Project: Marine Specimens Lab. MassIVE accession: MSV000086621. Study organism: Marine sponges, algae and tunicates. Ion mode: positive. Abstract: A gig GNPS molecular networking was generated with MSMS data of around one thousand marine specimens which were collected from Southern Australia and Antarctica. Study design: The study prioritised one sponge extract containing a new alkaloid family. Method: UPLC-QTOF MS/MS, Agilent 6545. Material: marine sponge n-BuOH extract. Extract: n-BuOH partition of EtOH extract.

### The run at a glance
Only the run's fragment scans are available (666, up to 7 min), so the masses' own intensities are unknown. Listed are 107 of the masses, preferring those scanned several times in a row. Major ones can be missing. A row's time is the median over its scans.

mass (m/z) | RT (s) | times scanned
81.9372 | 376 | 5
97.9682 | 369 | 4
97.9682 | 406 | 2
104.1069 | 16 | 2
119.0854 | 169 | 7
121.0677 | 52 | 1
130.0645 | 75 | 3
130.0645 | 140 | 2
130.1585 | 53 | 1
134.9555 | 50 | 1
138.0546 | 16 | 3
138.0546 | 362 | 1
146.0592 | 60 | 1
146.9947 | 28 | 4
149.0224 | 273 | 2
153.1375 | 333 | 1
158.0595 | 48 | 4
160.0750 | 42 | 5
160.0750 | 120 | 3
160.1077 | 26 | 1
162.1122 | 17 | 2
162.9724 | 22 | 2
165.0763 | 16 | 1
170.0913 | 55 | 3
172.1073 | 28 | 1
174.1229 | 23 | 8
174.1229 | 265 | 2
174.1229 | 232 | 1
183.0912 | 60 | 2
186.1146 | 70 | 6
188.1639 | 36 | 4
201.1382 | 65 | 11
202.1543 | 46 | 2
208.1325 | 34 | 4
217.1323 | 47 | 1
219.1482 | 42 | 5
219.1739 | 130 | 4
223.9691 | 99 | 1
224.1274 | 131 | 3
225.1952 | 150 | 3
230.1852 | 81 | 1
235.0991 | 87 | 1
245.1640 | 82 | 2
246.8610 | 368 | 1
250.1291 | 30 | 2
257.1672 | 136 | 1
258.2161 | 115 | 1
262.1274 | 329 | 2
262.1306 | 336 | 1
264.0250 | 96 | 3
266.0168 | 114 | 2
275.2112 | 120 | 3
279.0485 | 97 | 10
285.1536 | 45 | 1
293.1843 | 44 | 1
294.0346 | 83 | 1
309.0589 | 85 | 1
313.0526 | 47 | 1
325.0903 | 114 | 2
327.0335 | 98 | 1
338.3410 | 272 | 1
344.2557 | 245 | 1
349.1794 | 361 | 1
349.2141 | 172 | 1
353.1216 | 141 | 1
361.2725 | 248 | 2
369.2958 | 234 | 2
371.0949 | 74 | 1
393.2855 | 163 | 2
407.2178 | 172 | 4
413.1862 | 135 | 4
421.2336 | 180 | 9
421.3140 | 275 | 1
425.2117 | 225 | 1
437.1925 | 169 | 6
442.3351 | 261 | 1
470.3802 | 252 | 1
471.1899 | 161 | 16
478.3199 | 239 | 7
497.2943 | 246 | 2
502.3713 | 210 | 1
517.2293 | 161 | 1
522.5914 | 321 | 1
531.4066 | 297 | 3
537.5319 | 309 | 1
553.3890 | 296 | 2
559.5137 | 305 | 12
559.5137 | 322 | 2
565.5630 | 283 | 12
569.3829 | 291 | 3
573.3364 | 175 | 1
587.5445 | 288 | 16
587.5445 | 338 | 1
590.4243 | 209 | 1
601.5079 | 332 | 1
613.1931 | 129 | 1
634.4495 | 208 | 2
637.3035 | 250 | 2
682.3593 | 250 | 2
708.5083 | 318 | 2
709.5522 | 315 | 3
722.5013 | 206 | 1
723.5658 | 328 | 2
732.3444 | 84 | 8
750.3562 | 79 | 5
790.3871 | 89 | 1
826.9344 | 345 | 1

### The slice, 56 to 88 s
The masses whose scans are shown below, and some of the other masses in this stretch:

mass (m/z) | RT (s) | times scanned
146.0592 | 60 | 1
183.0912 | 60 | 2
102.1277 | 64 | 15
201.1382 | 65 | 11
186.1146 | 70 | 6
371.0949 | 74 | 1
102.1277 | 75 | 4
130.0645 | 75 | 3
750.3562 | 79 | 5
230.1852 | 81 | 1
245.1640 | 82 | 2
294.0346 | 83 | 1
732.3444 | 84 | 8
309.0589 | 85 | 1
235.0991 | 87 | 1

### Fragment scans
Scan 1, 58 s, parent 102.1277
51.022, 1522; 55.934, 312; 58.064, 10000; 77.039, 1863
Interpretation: Ion C6H16N+, likely [M+H]+ of C6H15N; structure open.
Peaks: 58.064 = C3H8N+ loss of C3H8
Structure candidates, most likely first: Triethylamine, CCN(CC)CC as [M+H]+ 40% | trimethyl(propyl)azanium, CCC[N+](C)(C)C as [M]+ 22% | N,N-dimethylbutylamine, CCCCN(C)C as [M+H]+ 5% | diethyl(dimethyl)azanium, CC[N+](C)(C)CC as [M]+ 4% | other 29%

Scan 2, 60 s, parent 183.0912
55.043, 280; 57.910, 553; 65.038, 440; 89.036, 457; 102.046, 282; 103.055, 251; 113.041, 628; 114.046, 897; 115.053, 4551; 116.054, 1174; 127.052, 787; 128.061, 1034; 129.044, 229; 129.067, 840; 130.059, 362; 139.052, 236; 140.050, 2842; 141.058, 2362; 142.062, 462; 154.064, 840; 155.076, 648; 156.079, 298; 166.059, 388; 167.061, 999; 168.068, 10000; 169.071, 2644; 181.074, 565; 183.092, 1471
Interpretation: Ion C12H11N2+, likely [M+H]+ of C12H10N2; structure open. Likely class: Harmala alkaloids.
Peaks: 65.038 = C5H5+ loss of C7H6N2 | 115.053 = C9H7+ loss of C3H4N2 | 140.050 = C10H6N+ loss of C2H5N | 154.064 = C11H8N+ loss of CH3N | 167.061 = C11H7N2+ loss of CH4 | 183.092 = precursor
Structure candidates for C12H10N2 [M+H]+, most likely first: Harman, Cc1nccc2c1[nH]c1ccccc12 32% | other 68%

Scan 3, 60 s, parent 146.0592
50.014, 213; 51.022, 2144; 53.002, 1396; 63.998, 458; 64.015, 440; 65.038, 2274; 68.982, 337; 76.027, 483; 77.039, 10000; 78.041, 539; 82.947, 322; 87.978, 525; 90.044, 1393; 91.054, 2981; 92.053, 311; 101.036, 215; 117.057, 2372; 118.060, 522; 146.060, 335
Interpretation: Composition C9H8NO+; not identified further.
Peaks: 51.022 = C4H3+ loss of C5H5NO | 53.002 = C3HO+ loss of C6H7N | 65.038 = C5H5+ loss of C4H3NO | 77.039 = C6H5+ loss of C3H3NO | 91.054 = C7H7+ loss of C2HNO | 146.060 = precursor

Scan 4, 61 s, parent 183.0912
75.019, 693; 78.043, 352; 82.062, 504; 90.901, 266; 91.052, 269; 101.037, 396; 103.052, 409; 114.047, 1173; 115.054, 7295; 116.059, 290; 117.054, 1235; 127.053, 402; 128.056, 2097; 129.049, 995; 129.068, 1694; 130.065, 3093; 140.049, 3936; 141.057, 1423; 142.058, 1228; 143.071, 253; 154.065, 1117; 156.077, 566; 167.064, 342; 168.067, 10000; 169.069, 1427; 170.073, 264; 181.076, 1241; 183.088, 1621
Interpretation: Ion C12H11N2+, likely [M+H]+ of C12H10N2; structure open.
Peaks: 115.054 = C9H7+ loss of C3H4N2 | 127.053 = C10H7+ loss of C2H4N2 | 130.065 = C9H8N+ loss of C3H3N | 140.049 = C10H6N+ loss of C2H5N | 154.065 = C11H8N+ loss of CH3N
Structure candidates for C12H10N2 [M+H]+, most likely first: Harman, Cc1nccc2c1[nH]c1ccccc12 32% | other 68%

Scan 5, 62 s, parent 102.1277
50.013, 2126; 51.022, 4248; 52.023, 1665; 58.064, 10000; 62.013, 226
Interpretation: Ion C6H16N+, likely [M+H]+ of C6H15N; structure open.
Peaks: 58.064 = C3H8N+ loss of C3H8
Structure candidates for C6H15N [M+H]+, most likely first: Triethylamine, CCN(CC)CC 26% | 1,3-Dimethylbutylamine, CC(C)CC(C)N 10% | N,N-dimethylbutylamine, CCCCN(C)C 9% | hexylamine, CCCCCCN 7% | other 48%

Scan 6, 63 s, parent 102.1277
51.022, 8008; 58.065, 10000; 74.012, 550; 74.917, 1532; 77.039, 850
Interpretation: Ion C6H16N+, likely [M+H]+ of C6H15N; structure open. Likely class: Organonitrogen compounds.
Peaks: 58.065 = C3H8N+ loss of C3H8
Structure candidates, most likely first: Triethylamine, CCN(CC)CC as [M+H]+ 40% | trimethyl(propyl)azanium, CCC[N+](C)(C)C as [M]+ 22% | N,N-dimethylbutylamine, CCCCN(C)C as [M+H]+ 5% | diethyl(dimethyl)azanium, CC[N+](C)(C)CC as [M]+ 4% | other 29%

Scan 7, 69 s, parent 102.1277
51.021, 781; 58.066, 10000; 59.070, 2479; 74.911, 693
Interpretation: Ion C6H16N+, likely [M+H]+ of C6H15N; structure open.
Peaks: 58.066 = C3H8N+ loss of C3H8
Structure candidates for C6H15N [M+H]+, most likely first: Triethylamine, CCN(CC)CC 25% | Dipropylamine, CCCNCCC 10% | N,N-dimethylbutylamine, CCCCN(C)C 9% | other 56%

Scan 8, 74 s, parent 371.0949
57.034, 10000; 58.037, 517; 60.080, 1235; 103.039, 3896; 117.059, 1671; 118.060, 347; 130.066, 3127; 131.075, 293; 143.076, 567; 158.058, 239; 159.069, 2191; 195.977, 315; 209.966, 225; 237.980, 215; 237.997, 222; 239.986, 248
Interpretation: Small ions: 130.066 C9H8N+, 60.080 C3H10N+, 57.034 C3H5O+. Commonly read as 130.066 (indole methylene), though other structures fit.

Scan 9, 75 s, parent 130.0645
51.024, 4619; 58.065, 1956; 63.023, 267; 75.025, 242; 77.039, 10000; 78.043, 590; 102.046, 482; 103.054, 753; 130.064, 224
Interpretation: Composition C9H8N+; not identified further.
Peaks: 51.024 = C4H3+ loss of C5H5N | 77.039 = C6H5+ loss of C3H3N | 103.054 = C8H7+ loss of HCN | 130.064 = precursor

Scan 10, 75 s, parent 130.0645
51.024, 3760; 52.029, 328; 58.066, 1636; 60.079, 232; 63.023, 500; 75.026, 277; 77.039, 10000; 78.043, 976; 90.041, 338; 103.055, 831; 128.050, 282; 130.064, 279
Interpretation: Composition C9H8N+; not identified further.
Peaks: 51.024 = C4H3+ loss of C5H5N | 63.023 = C5H3+ loss of C4H5N | 77.039 = C6H5+ loss of C3H3N | 103.055 = C8H7+ loss of HCN | 130.064 = precursor

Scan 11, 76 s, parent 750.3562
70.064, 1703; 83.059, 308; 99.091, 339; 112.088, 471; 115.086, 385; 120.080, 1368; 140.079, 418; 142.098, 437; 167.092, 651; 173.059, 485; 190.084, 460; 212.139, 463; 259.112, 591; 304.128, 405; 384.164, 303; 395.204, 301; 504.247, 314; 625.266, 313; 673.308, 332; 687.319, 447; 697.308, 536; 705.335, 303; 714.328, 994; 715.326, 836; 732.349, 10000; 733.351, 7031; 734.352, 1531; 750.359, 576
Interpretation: C38H50FN7O6P+ fits the precursor's mass; [M+H]+ of C38H49FN7O6P. Structure not assigned.
Peaks: 70.064 = C4H8N+ | 120.080 = C8H10N+ | 142.098 = C6H12N3O+ | 687.319 = C37H45FN6O4P+ loss of CH5NO2 | 697.308 = C38H43FN6O4P+ loss of 2 H2O + NH3 | 714.328 = C38H46FN7O4P+ loss of 2 H2O | 732.349 = C38H48FN7O5P+ loss of H2O | 750.359 = precursor

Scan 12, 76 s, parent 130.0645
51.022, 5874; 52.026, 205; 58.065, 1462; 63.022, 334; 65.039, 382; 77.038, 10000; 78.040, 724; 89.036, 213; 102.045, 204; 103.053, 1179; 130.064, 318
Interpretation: Composition C9H8N+; not identified further.
Peaks: 51.022 = C4H3+ loss of C5H5N | 77.038 = C6H5+ loss of C3H3N | 103.053 = C8H7+ loss of HCN | 130.064 = precursor

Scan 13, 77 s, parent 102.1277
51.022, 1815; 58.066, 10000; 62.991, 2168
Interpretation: Ion C6H16N+, likely [M+H]+ of C6H15N; structure open.
Peaks: 58.066 = C3H8N+ loss of C3H8
Structure candidates for C6H15N [M+H]+, most likely first: Triethylamine, CCN(CC)CC 30% | Dipropylamine, CCCNCCC 13% | 1,3-Dimethylbutylamine, CC(C)CC(C)N 10% | N,N-dimethylbutylamine, CCCCN(C)C 9% | other 38%

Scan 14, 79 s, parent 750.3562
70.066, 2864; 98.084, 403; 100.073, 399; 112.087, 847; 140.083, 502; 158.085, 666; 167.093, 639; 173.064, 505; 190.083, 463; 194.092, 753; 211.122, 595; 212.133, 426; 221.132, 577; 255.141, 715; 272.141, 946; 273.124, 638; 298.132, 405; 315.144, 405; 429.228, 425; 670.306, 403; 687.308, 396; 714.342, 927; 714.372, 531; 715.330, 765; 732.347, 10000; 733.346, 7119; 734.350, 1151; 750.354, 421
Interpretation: Mass differences fit H2O to 732.347. Small ions: 70.066 C4H8N+. Commonly read as 70.066 (proline immonium), though other structures fit.

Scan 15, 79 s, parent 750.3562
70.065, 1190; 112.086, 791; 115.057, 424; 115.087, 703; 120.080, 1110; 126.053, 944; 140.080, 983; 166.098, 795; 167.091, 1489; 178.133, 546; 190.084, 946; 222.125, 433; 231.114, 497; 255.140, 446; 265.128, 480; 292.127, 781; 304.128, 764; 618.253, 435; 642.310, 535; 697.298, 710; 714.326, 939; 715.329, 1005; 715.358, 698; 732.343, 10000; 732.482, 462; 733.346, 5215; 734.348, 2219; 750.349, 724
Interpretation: Mass differences fit H2O to 732.343. Small ions: 115.087 C5H11N2O+, 70.065 C4H8N+. Ranked ion formulas (unconfirmed): C45H45FN7O3+ 0.50; C42H51F3N3O4S+ 0.50.

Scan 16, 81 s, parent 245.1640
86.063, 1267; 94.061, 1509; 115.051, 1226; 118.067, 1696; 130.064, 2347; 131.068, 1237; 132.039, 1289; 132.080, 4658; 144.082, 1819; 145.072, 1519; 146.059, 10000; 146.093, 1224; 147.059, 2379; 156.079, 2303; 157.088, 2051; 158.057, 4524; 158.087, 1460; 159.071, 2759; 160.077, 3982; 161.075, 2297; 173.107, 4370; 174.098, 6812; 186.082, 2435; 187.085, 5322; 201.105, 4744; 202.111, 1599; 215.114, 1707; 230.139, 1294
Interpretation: Ion formula probably C15H21N2O+. Much of the strong signal is not assigned to this ion.

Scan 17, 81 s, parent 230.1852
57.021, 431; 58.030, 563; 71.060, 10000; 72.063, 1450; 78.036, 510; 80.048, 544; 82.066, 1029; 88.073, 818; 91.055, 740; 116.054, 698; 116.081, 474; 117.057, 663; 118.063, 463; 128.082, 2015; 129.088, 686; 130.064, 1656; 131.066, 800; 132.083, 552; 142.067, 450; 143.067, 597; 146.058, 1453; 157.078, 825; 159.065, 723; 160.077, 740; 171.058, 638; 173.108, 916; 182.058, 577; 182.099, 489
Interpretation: Small ions: 82.066 C5H8N+, 71.060 C3H7N2+.

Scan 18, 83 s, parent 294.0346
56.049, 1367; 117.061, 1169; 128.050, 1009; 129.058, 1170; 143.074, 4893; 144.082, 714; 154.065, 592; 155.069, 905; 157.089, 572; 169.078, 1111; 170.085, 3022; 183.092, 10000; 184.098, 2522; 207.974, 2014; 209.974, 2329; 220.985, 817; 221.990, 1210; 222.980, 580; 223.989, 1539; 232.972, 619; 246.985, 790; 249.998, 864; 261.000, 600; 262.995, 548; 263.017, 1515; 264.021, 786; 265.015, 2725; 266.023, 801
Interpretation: Small ions: 128.050 C9H6N+, 56.049 C3H6N+.

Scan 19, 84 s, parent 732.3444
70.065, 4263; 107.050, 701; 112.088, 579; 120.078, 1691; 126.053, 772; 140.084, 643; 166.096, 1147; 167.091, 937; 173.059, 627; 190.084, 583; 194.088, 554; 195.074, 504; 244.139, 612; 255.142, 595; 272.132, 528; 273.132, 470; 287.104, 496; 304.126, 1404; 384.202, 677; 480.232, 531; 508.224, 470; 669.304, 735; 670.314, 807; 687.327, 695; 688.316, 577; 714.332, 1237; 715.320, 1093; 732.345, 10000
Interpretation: Ion C36H46N9O8+, likely [M+H]+ of C36H45N9O8; structure open.
Peaks: 70.065 = C4H8N+ | 107.050 = C7H7O+ | 166.096 = C8H12N3O+ | 167.091 = C6H15O5+ | 173.059 = C11H9O2+ | 190.084 = C7H8N7+ | 244.139 = C9H18N5O3+ | 670.314 = C34H40N9O6+ loss of C2H6O2 | 687.327 = C35H43N8O7+ loss of CH3NO | 688.316 = C34H42N9O7+ loss of C2H4O | 714.332 = C36H44N9O7+ loss of H2O | 715.320 = C36H43N8O8+ loss of NH3 | 732.345 = precursor
Structure candidates for C36H45N9O8 [M+H]+, most likely first: cyclotheonamide A, N=C(N)NCCCC1NC(=O)C2CCCN2C(=O)C(NC=O)CNC(=O)C=CC(Cc2ccc(O)cc2)NC(=O)C(Cc2ccccc2)NC(=O)C1=O 38% | N=C(N)N1CCCC2NC(=O)C3CCCN3C(=O)C(NC=O)CNC(=O)C=CC(Cc3ccc(O)cc3)NC(=O)C(Cc3ccccc3)NC(=O)C21O 8% | NC1=NC(=O)C2(O)C(NC(=O)C3CCCN3C(=O)C(CNC(=O)CC3NC(Cc4ccccc4)C(=O)NC3Cc3ccc(O)cc3)NC=O)CCCN12 3% | other 51%

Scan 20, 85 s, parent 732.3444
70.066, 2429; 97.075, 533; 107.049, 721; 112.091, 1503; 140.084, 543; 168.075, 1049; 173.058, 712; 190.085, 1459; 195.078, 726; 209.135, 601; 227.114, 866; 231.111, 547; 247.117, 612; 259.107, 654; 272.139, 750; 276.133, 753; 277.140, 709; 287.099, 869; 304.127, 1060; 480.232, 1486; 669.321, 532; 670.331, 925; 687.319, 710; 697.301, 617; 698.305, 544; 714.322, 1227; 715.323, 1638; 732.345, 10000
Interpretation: Ion C36H46N9O8+, likely [M+H]+ of C36H45N9O8; structure open.
Peaks: 70.066 = C4H8N+ | 97.075 = C5H9N2+ | 107.049 = C7H7O+ | 259.107 = C14H15N2O3+ | 272.139 = C15H18N3O2+ | 687.319 = C35H43N8O7+ loss of CH3NO | 698.305 = C35H40N9O7+ | 715.323 = C36H43N8O8+ loss of NH3 | 732.345 = precursor
Structure candidates for C36H45N9O8 [M+H]+, most likely first: cyclotheonamide A, N=C(N)NCCCC1NC(=O)C2CCCN2C(=O)C(NC=O)CNC(=O)C=CC(Cc2ccc(O)cc2)NC(=O)C(Cc2ccccc2)NC(=O)C1=O 38% | N=C(N)N1CCCC2NC(=O)C3CCCN3C(=O)C(NC=O)CNC(=O)C=CC(Cc3ccc(O)cc3)NC(=O)C(Cc3ccccc3)NC(=O)C21O 4% | other 58%

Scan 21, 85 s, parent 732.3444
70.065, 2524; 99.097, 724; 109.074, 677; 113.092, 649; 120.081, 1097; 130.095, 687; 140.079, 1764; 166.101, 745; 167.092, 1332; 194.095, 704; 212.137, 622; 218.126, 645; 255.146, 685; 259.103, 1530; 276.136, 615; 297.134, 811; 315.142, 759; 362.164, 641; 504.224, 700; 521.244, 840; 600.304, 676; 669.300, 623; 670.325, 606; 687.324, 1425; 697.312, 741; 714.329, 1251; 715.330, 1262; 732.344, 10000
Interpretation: Ion formula probably C36H46N9O8+. This scan alone may not settle the call.
Peaks: 70.065 = C4H8N+ | 120.081 = C8H10N+ | 194.095 = C14H12N+ | 600.304 = C31H38N9O4+ loss of C5H8O4 | 687.324 = C35H43N8O7+ loss of CH3NO | 697.312 = C36H41N8O7+ loss of H2O + NH3 | 714.329 = C36H44N9O7+ loss of H2O | 732.344 = precursor
Structure candidates for C36H45N9O8 [M+H]+, most likely first: cyclotheonamide A, N=C(N)NCCCC1NC(=O)C2CCCN2C(=O)C(NC=O)CNC(=O)C=CC(Cc2ccc(O)cc2)NC(=O)C(Cc2ccccc2)NC(=O)C1=O 24% | other 76%

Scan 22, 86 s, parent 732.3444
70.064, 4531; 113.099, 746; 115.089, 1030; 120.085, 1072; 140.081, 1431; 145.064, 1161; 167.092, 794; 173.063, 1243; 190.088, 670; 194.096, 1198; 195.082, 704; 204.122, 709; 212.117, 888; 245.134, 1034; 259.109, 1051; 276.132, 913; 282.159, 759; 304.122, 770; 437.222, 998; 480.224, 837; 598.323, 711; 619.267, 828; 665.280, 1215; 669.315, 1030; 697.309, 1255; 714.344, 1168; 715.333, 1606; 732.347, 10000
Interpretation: Ion C36H46N9O8+, likely [M+H]+ of C36H45N9O8; structure open.
Peaks: 70.064 = C4H8N+ | 140.081 = C6H10N3O+ | 145.064 = C10H9O+ | 190.088 = C11H12NO2+ | 194.096 = C14H12N+ | 212.117 = C13H14N3+ | 282.159 = C17H20N3O+ | 665.280 = C35H37N8O6+ | 669.315 = C35H41N8O6+ loss of CH5NO2 | 697.309 = C36H41N8O7+ loss of H2O + NH3 | 732.347 = precursor
Structure candidates for C36H45N9O8 [M+H]+, most likely first: cyclotheonamide A, N=C(N)NCCCC1NC(=O)C2CCCN2C(=O)C(NC=O)CNC(=O)C=CC(Cc2ccc(O)cc2)NC(=O)C(Cc2ccccc2)NC(=O)C1=O 38% | NC1=NC(=O)C2(O)C(NC(=O)C3CCCN3C(=O)C(CNC(=O)C=CC(Cc3ccc(O)cc3)NC(=O)C(N)Cc3ccccc3)NC=O)CCCN12 5% | N=C(N)N1CCCC2NC(=O)C3CCCN3C(=O)C(NC=O)CNC(=O)C=CC(Cc3ccc(O)cc3)NC(=O)C(Cc3ccccc3)NC(=O)C21O 4% | N=C1NC(=O)C2(O)C(NC(=O)C3CCCN3C(=O)C=CC(Cc3ccc(O)cc3)NC(=O)C(Cc3ccccc3)NC(=O)C(CN)NC=O)CCCN12 3% | NC1=NC(=O)C2(O)C(NC(=O)C3CCCN3C(=O)C(CNC(=O)CC3NC(Cc4ccccc4)C(=O)NC3Cc3ccc(O)cc3)NC=O)CCCN12 3% | other 47%

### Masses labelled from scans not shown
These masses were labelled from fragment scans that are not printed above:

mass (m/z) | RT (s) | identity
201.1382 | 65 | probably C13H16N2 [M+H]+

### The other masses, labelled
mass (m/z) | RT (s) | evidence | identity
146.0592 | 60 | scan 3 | C9H8NO+
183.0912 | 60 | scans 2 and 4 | probably C12H10N2 [M+H]+
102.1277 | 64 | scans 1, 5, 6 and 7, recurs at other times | probably C6H15N [M+H]+ (perhaps background, or a peak's tail)
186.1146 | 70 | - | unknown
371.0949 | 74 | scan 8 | unknown
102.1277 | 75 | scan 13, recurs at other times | probably C6H15N [M+H]+ (perhaps background, or a peak's tail)
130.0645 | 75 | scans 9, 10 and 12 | C9H8N+
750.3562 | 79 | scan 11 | probably C38H49FN7O6P [M+H]+
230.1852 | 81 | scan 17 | unknown
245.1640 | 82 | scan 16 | tentatively C15H21N2O+ (the spectrum may be mixed)
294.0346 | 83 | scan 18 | unknown
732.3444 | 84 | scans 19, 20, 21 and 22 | probably C36H45N9O8 [M+H]+
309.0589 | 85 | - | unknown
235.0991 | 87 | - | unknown